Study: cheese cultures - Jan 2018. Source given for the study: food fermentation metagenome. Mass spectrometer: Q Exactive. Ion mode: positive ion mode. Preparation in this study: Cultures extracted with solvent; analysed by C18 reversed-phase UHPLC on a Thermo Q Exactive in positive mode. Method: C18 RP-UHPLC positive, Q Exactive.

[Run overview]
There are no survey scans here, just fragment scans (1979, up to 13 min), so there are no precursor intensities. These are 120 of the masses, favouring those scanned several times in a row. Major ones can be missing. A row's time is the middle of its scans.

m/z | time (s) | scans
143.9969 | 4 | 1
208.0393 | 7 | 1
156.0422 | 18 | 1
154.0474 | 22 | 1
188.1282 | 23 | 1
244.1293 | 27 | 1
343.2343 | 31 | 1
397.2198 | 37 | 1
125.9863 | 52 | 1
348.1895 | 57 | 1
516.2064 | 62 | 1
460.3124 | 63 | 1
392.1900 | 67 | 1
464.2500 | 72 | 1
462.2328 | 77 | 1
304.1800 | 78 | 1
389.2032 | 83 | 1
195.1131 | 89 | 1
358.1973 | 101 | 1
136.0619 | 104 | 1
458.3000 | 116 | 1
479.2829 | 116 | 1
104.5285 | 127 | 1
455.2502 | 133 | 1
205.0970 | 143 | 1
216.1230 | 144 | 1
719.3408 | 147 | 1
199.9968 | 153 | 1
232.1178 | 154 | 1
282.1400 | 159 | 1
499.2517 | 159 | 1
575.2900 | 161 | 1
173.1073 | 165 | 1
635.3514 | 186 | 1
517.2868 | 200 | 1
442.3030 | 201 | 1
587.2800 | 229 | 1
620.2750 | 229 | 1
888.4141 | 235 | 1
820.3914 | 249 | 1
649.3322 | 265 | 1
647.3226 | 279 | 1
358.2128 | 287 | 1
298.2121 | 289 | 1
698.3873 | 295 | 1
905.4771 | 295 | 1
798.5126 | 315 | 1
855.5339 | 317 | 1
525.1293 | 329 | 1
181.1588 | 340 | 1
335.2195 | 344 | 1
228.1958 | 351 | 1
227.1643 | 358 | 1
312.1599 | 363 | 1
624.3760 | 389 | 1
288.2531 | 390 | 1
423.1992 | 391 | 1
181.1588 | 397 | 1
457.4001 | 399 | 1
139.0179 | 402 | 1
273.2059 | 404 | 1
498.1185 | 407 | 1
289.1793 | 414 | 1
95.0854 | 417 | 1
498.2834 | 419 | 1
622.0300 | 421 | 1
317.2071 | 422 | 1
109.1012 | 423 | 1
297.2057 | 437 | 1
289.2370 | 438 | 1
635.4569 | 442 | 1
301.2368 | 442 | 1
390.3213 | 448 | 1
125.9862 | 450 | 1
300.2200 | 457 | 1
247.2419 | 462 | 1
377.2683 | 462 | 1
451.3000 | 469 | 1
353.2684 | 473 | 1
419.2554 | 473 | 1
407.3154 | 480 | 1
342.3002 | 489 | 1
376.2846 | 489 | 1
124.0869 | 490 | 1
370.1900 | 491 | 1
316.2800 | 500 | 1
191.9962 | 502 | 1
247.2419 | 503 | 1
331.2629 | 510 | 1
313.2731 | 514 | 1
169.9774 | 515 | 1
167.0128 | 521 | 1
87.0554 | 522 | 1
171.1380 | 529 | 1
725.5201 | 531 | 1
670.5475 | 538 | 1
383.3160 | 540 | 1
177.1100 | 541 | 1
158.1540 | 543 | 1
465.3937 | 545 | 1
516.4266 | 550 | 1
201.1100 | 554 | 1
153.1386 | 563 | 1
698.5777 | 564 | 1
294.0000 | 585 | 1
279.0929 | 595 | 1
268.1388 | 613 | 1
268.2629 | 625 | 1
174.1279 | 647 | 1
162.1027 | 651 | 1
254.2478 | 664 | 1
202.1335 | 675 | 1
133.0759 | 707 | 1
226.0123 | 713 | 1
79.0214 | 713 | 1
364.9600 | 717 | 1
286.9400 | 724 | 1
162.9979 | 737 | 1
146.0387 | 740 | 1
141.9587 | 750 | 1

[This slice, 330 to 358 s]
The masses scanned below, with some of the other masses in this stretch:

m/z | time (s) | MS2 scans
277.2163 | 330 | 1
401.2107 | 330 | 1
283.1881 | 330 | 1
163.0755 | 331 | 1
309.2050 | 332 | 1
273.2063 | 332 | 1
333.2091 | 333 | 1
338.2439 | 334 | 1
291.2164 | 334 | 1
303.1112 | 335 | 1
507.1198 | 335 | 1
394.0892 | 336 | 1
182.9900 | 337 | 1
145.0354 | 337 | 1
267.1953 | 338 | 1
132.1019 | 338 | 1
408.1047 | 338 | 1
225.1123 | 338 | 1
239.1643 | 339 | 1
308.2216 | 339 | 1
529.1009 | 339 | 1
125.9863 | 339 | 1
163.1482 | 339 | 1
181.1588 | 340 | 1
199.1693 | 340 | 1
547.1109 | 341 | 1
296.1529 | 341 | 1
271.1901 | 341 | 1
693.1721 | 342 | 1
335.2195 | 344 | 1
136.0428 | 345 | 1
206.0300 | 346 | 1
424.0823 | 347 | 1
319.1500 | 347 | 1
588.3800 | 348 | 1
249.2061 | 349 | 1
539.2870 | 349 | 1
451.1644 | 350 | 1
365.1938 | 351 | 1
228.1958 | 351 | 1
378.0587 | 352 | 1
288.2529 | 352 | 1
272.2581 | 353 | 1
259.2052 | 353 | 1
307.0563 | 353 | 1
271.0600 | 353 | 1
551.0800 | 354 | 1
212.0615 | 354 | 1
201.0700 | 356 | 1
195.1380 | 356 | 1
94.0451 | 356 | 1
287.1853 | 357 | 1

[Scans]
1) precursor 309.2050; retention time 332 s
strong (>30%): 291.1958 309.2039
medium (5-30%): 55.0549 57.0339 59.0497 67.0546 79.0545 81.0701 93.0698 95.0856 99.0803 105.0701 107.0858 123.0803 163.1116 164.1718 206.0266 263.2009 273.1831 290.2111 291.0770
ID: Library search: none. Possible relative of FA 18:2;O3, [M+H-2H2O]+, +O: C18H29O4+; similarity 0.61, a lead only. Candidate ion formulas, none certain: C18H29O4+ 0.88. If C18H29O4+: fragments: 291.1958 C18H27O3+, 263.2009 C17H27O2+, 163.1116 C11H15O+, 123.0803 C8H11O+, 107.0858 C8H11+, 105.0701 C8H9+, 99.0803 C6H11O+, 95.0856 C7H11+, 93.0698 C7H9+, 81.0701 C6H9+, 79.0545 C6H7+, 67.0546 C5H7+, 59.0497 C3H7O+, 57.0339 C3H5O+, 55.0549 C4H7+. Losses from the precursor: 2 H2O to 273.1831.

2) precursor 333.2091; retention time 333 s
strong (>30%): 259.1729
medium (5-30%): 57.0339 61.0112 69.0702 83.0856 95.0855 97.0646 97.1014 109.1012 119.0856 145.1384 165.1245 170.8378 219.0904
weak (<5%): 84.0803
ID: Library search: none. Candidate ion formulas, none certain: C17H33O4S+ 0.81. The first would be C17H32O4S as [M+H]+. If C17H33O4S+: assigned product ions: 259.1729 C14H27O2S+, 119.0856 C9H11+, 109.1012 C8H13+, 97.1014 C7H13+, 97.0646 C6H9O+, 95.0855 C7H11+, 83.0856 C6H11+, 69.0702 C5H9+, 61.0112 C2H5S+, 57.0339 C3H5O+.

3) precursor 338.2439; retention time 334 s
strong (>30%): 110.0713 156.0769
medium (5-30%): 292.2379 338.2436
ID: Tentatively 2-(dodecanoylamino)-3-(1H-imidazol-5-yl)propanoic acid, CCCCCCCCCCCC(=O)NC(Cc1cnc[nH]1)C(=O)O or a related isomer (C18H31N3O3, [M+H]+). (p = 0.61). Class: Carboxylic acids and derivatives.
Peak assignments:
338.2436 C18H32N3O3+ (precursor)
292.2379 C17H30N3O+ (CH2O2 lost)
156.0769 C6H10N3O2+ (C12H22O lost)
110.0713 C5H8N3+

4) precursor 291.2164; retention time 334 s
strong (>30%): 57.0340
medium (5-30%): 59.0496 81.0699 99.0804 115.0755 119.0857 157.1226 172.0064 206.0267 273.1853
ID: Likely formula C15H30O5 ([M+H]+, ion C15H31O5+). (p = 0.87).
Possible structures (probability):
C=CCOCC(C)OCC(C)OCC(C)OCC(C)O as [M+H]+ (0.34)
2-[2-[2-(2-prop-2-enoxypropoxy)propoxy]propoxy]propan-1-ol, C=CCOC(C)COC(C)COC(C)COC(C)CO as [M+H]+ (0.12)
PPG (5), CC(O)COC(C)COC(C)COC(C)COC(C)CO as [M+H-H2O]+ (0.07)
something else (0.47)
Peak assignments:
157.1226 C9H17O2+ (C6H14O3 lost)
119.0857 C9H11+
115.0755 C6H11O2+ (C9H20O3 lost)
99.0804 C6H11O+ (C9H20O4 lost)
81.0699 C6H9+
59.0496 C3H7O+
57.0340 C3H5O+

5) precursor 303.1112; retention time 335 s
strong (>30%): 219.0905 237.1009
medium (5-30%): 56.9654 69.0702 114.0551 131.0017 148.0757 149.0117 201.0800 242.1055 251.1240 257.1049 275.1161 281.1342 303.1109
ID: Reads as metal adduct ion. (p = 0.71)

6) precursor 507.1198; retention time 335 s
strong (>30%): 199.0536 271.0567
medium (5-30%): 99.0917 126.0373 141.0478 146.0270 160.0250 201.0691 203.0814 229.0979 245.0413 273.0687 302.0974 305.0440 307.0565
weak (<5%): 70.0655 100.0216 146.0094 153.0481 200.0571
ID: Likely formula C22H26N4O4S3 ([M+H]+, ion C22H27N4O4S3+). (p = 0.77).
Peak assignments:
305.0440 C11H17N2O2S3+
229.0979 C13H13N2O2+
203.0814 C11H11N2O2+
160.0250 C6H10NS2+
153.0481 C7H9N2S+
146.0270 C5H8NO2S+
146.0094 C5H8NS2+
141.0478 C6H9N2S+
126.0373 C6H8NS+
100.0216 C4H6NS+
99.0917 C5H11N2+
70.0655 C4H8N+

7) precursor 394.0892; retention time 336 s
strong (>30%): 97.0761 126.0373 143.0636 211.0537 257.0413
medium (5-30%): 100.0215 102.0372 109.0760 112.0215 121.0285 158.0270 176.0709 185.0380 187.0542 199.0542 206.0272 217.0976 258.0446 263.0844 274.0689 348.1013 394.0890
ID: Likely formula C17H19N3O4S2 ([M+H]+, ion C17H20N3O4S2+). (p = 0.77).
Peak assignments:
394.0890 C17H20N3O4S2+ (precursor)
348.1013 C16H18N3O4S+ (CH2S lost)
263.0844 C13H15N2O2S+ (C4H5NO2S lost)
257.0413 C10H13N2O2S2+ (C7H7NO2 lost)
217.0976 C12H13N2O2+ (C5H7NO2S2 lost)
206.0272 C10H8NO2S+ (C7H12N2O2S lost)
176.0709 C10H10NO2+
158.0270 C6H8NO2S+
143.0636 C6H11N2S+
126.0373 C6H8NS+
121.0285 C7H5O2+
112.0215 C5H6NS+
109.0760 C6H9N2+
102.0372 C4H8NS+
100.0215 C4H6NS+
97.0761 C5H9N2+

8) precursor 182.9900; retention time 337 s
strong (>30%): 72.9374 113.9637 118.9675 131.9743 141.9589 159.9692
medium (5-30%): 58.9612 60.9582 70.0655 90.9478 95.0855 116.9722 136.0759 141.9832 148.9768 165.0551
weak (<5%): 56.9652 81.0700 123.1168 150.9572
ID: Reads as inorganic or metal-containing ion. (p = 0.80)

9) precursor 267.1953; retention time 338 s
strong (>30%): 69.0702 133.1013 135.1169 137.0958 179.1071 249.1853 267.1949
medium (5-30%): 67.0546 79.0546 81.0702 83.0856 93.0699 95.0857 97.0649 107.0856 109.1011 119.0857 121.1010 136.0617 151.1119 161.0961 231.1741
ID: Ion formula C16H27O3+; adduct and structure open. (p = 0.99).
Peak assignments:
267.1949 C16H27O3+ (precursor)
249.1853 C16H25O2+ (H2O lost)
231.1741 C16H23O+ (2 H2O lost)
179.1071 C11H15O2+ (C5H12O lost)
151.1119 C10H15O+ (C6H12O2 lost)
137.0958 C9H13O+ (C7H14O2 lost)
135.1169 C10H15+ (C6H12O3 lost)
133.1013 C10H13+ (C6H14O3 lost)
121.1010 C9H13+ (C7H14O3 lost)
119.0857 C9H11+ (C7H16O3 lost)
109.1011 C8H13+ (C8H14O3 lost)
107.0856 C8H11+ (C8H16O3 lost)
97.0649 C6H9O+ (C10H18O2 lost)
95.0857 C7H11+ (C9H16O3 lost)
93.0699 C7H9+ (C9H18O3 lost)
83.0856 C6H11+ (C10H16O3 lost)
81.0702 C6H9+ (C10H18O3 lost)
79.0546 C6H7+ (C10H20O3 lost)
69.0702 C5H9+ (C11H18O3 lost)
67.0546 C5H7+

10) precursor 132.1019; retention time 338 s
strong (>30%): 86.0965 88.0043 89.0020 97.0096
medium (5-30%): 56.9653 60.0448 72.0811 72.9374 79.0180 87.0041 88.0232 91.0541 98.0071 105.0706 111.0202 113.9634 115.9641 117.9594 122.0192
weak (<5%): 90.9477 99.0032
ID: Likely formula C6H13NO2 ([M+H]+, ion C6H14NO2+). Much of the strong signal is not assigned to this ion.

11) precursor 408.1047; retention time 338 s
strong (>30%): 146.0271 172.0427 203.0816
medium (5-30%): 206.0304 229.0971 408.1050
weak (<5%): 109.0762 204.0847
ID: Likely formula C18H21N3O4S2 ([M+H]+, ion C18H22N3O4S2+). (p = 0.73).
Peak assignments:
408.1050 C18H22N3O4S2+ (precursor)
229.0971 C13H13N2O2+ (C5H9NO2S2 lost)
206.0304 C7H12NO2S2+
203.0816 C11H11N2O2+
172.0427 C7H10NO2S+
146.0271 C5H8NO2S+
109.0762 C6H9N2+

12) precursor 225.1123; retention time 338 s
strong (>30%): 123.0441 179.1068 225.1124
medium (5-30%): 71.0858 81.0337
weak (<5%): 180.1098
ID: Likely formula C12H16O4 ([M+H]+, ion C12H17O4+). (p = 0.99).
Peak assignments:
225.1124 C12H17O4+ (precursor)
179.1068 C11H15O2+ (CH2O2 lost)
123.0441 C7H7O2+ (C5H10O2 lost)
81.0337 C5H5O+ (C7H12O3 lost)
71.0858 C5H11+ (C7H6O4 lost)

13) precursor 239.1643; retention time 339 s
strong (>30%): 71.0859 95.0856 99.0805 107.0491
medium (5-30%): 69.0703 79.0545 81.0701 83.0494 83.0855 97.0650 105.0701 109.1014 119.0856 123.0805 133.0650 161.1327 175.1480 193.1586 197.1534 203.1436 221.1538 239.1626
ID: Ion formula C14H23O3+; adduct and structure open. (p = 0.99).
Peak assignments:
239.1626 C14H23O3+ (precursor)
221.1538 C14H21O2+ (H2O lost)
203.1436 C14H19O+ (2 H2O lost)
197.1534 C12H21O2+ (C2H2O lost)
193.1586 C13H21O+ (CH2O2 lost)
175.1480 C13H19+ (CH2O2 + H2O lost)
161.1327 C12H17+ (C2H6O3 lost)
123.0805 C8H11O+ (C6H12O2 lost)
119.0856 C9H11+ (C5H12O3 lost)
109.1014 C8H13+ (C6H10O3 lost)
107.0491 C7H7O+ (C7H16O2 lost)
105.0701 C8H9+ (C6H14O3 lost)
99.0805 C6H11O+ (C8H12O2 lost)
97.0650 C6H9O+ (C8H14O2 lost)
95.0856 C7H11+ (C7H12O3 lost)
83.0855 C6H11+ (C8H12O3 lost)
83.0494 C5H7O+ (C9H16O2 lost)
81.0701 C6H9+ (C8H14O3 lost)
79.0545 C6H7+ (C8H16O3 lost)
71.0859 C5H11+ (C9H12O3 lost)
69.0703 C5H9+ (C9H14O3 lost)

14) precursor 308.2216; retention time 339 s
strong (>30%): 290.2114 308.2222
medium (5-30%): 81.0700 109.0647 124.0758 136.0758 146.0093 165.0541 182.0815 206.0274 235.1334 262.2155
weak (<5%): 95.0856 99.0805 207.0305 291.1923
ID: Likely formula C18H29NO3 ([M+H]+, ion C18H30NO3+). (p = 0.82).
Possible structures for C18H29NO3 [M+H]+ (probability):
CCCCCCCC(C)NC(Cc1ccc(O)cc1)C(=O)O (0.32)
CCCCCCCCCNC(Cc1ccc(O)cc1)C(=O)O (0.29)
O=C(O)CC1(CN2CC3(CCCCC3)CC2=O)CCCCC1 (0.04)
something else (0.35)
Peak assignments:
308.2222 C18H30NO3+ (precursor)
290.2114 C18H28NO2+ (H2O lost)
262.2155 C17H28NO+ (CH2O2 lost)
235.1334 C14H19O3+ (C4H11N lost)
182.0815 C9H12NO3+ (C9H18 lost)
165.0541 C9H9O3+ (C9H21N lost)
136.0758 C8H10NO+ (C10H20O2 lost)
124.0758 C7H10NO+ (C11H20O2 lost)
109.0647 C7H9O+ (C11H21NO2 lost)
99.0805 C6H11O+
95.0856 C7H11+
81.0700 C6H9+

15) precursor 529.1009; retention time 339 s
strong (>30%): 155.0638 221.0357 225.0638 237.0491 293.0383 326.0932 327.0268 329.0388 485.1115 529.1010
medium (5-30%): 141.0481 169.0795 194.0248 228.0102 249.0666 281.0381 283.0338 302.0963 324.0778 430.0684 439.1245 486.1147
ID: Appears at about the same time as scan 6, and together they fit one molecule, C22H26N4O4S3, as [M+H]+ there and [M+Na]+ here. That would make the ion C22H26N4NaO4S3+.
Peak assignments:
529.1010 C22H26N4NaO4S3+ (precursor)
485.1115 C21H26N4NaO2S3+ (CO2 lost)
430.0684 C18H21N3NaO2S3+ (C4H5NO2 lost)
326.0932 C15H17N3NaO2S+
324.0778 C15H15N3NaO2S+
283.0338 C13H12N2NaS2+
228.0102 C4H10N3O4S2+
225.0638 C11H10N2NaO2+
194.0248 C7H9NNaO2S+
169.0795 C8H13N2S+
155.0638 C7H11N2S+
141.0481 C6H9N2S+

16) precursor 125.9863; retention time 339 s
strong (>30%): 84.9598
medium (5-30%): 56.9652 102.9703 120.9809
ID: Likely calcium adduct ion: CaC3H4NO2+. (p = 0.65)

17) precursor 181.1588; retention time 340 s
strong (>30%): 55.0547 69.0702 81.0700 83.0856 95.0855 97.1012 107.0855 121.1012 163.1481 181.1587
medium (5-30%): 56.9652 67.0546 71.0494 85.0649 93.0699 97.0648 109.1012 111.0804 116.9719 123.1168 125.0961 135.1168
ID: Ion formula C12H21O+; adduct and structure open. (p = 1.00).
Peak assignments:
181.1587 C12H21O+ (precursor)
163.1481 C12H19+ (H2O lost)
135.1168 C10H15+ (C2H6O lost)
125.0961 C8H13O+ (C4H8 lost)
123.1168 C9H15+ (C3H6O lost)
121.1012 C9H13+ (C3H8O lost)
111.0804 C7H11O+ (C5H10 lost)
109.1012 C8H13+ (C4H8O lost)
107.0855 C8H11+ (C4H10O lost)
97.1012 C7H13+ (C5H8O lost)
97.0648 C6H9O+ (C6H12 lost)
95.0855 C7H11+ (C5H10O lost)
93.0699 C7H9+ (C5H12O lost)
85.0649 C5H9O+ (C7H12 lost)
83.0856 C6H11+ (C6H10O lost)
81.0700 C6H9+ (C6H12O lost)
71.0494 C4H7O+ (C8H14 lost)
69.0702 C5H9+ (C7H12O lost)
67.0546 C5H7+ (C7H14O lost)
55.0547 C4H7+ (C8H14O lost)

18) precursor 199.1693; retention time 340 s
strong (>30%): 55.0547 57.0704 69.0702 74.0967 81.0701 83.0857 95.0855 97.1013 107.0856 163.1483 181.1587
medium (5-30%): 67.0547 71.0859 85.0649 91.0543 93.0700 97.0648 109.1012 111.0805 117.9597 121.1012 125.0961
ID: Ion formula C12H23O2+; adduct and structure open. (p = 1.00).
Peak assignments:
181.1587 C12H21O+ (H2O lost)
163.1483 C12H19+ (2 H2O lost)
125.0961 C8H13O+ (C4H10O lost)
121.1012 C9H13+
111.0805 C7H11O+ (C5H12O lost)
109.1012 C8H13+ (C4H10O2 lost)
107.0856 C8H11+
97.1013 C7H13+ (C5H10O2 lost)
97.0648 C6H9O+ (C6H14O lost)
95.0855 C7H11+ (C5H12O2 lost)
93.0700 C7H9+
91.0543 C7H7+
85.0649 C5H9O+ (C7H14O lost)
83.0857 C6H11+ (C6H12O2 lost)
81.0701 C6H9+ (C6H14O2 lost)
71.0859 C5H11+ (C7H12O2 lost)
69.0702 C5H9+ (C7H14O2 lost)
67.0547 C5H7+ (C7H16O2 lost)
57.0704 C4H9+ (C8H14O2 lost)
55.0547 C4H7+ (C8H16O2 lost)

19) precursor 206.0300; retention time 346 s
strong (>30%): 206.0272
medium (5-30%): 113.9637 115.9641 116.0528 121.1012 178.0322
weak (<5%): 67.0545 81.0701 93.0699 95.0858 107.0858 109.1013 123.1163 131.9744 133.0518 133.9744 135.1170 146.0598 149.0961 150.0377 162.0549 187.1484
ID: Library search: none. No confident formula.

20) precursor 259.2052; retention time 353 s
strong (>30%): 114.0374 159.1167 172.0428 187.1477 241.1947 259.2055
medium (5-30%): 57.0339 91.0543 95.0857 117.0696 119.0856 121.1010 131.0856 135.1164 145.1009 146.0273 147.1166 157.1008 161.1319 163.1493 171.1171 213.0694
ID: Ion formula C18H27O+; adduct and structure open. (p = 1.00).
Peak assignments:
259.2055 C18H27O+ (precursor)
241.1947 C18H25+ (H2O lost)
187.1477 C14H19+ (C4H8O lost)
171.1171 C13H15+ (C5H12O lost)
161.1319 C12H17+ (C6H10O lost)
159.1167 C12H15+ (C6H12O lost)
157.1008 C12H13+ (C6H14O lost)
147.1166 C11H15+ (C7H12O lost)
145.1009 C11H13+ (C7H14O lost)
135.1164 C10H15+ (C8H12O lost)
131.0856 C10H11+ (C8H16O lost)
121.1010 C9H13+ (C9H14O lost)
119.0856 C9H11+ (C9H16O lost)
117.0696 C9H9+ (C9H18O lost)
95.0857 C7H11+ (C11H16O lost)
91.0543 C7H7+ (C11H20O lost)
57.0339 C3H5O+

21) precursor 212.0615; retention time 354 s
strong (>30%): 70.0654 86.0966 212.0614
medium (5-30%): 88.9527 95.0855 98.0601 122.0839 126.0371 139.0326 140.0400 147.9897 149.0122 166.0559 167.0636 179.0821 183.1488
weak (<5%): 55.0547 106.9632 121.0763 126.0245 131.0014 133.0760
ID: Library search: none. No confident formula. Losses from the precursor: CH2O2 to 166.0559. By mass alone: 133.0760 C8H9N2+, 121.0763 C7H9N2+.

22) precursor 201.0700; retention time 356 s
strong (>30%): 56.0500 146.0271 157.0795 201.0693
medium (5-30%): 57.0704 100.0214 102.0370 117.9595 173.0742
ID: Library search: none. Candidate ion formulas, none certain: C8H13N2O2S+ 0.47. Losses from the precursor: CO2 to 157.0795. By mass alone: 57.0704 C4H9+, 56.0500 C3H6N+.

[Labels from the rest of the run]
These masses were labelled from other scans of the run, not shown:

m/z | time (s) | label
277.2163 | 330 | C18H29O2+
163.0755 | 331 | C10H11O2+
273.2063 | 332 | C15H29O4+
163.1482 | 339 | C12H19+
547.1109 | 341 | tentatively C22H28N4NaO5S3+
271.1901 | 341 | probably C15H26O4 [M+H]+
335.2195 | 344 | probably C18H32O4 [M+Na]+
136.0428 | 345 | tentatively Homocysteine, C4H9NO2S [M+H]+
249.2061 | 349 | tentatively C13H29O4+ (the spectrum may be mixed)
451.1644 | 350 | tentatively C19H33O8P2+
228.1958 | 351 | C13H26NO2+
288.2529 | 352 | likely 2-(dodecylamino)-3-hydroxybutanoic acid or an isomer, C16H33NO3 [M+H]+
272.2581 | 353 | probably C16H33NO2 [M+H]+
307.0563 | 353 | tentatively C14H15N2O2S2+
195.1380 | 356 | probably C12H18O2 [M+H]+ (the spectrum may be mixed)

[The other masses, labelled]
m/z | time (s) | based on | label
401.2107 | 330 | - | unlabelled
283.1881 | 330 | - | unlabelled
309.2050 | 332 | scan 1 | unlabelled
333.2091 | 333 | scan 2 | unlabelled
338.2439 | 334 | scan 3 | tentatively 2-(dodecanoylamino)-3-(1H-imidazol-5-yl)propanoic acid or an isomer, C18H31N3O3 [M+H]+
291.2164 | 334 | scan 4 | probably C15H30O5 [M+H]+
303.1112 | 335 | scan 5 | probably a metal adduct ion
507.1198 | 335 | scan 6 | probably C22H26N4O4S3 [M+H]+
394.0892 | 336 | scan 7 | probably C17H19N3O4S2 [M+H]+
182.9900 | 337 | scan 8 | probably an inorganic or metal-containing ion
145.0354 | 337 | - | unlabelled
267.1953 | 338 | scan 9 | C16H27O3+
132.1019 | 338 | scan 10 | probably C6H13NO2 [M+H]+ (the spectrum may be mixed)
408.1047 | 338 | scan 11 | probably C18H21N3O4S2 [M+H]+
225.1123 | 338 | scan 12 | probably C12H16O4 [M+H]+
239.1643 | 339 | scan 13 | C14H23O3+
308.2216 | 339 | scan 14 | probably C18H29NO3 [M+H]+
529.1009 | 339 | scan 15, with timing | probably [M+Na]+ of the molecule that gives 507.1198 (C22H26N4O4S3)
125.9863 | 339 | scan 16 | probably a calcium adduct ion
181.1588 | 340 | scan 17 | C12H21O+
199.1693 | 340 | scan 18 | C12H23O2+
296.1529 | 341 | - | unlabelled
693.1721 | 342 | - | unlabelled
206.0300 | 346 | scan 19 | unlabelled
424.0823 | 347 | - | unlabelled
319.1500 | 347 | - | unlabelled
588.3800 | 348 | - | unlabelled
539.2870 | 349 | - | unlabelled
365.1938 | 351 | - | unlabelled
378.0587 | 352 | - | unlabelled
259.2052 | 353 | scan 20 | C18H27O+
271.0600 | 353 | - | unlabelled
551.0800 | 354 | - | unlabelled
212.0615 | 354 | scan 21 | unlabelled
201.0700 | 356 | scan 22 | unlabelled
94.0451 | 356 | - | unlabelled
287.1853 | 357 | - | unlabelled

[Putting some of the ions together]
- At 335 s, 2 masses probably come from one molecule, C22H26N4O4S3: 507.1198 [M+H]+ and 529.1009 [M+Na]+.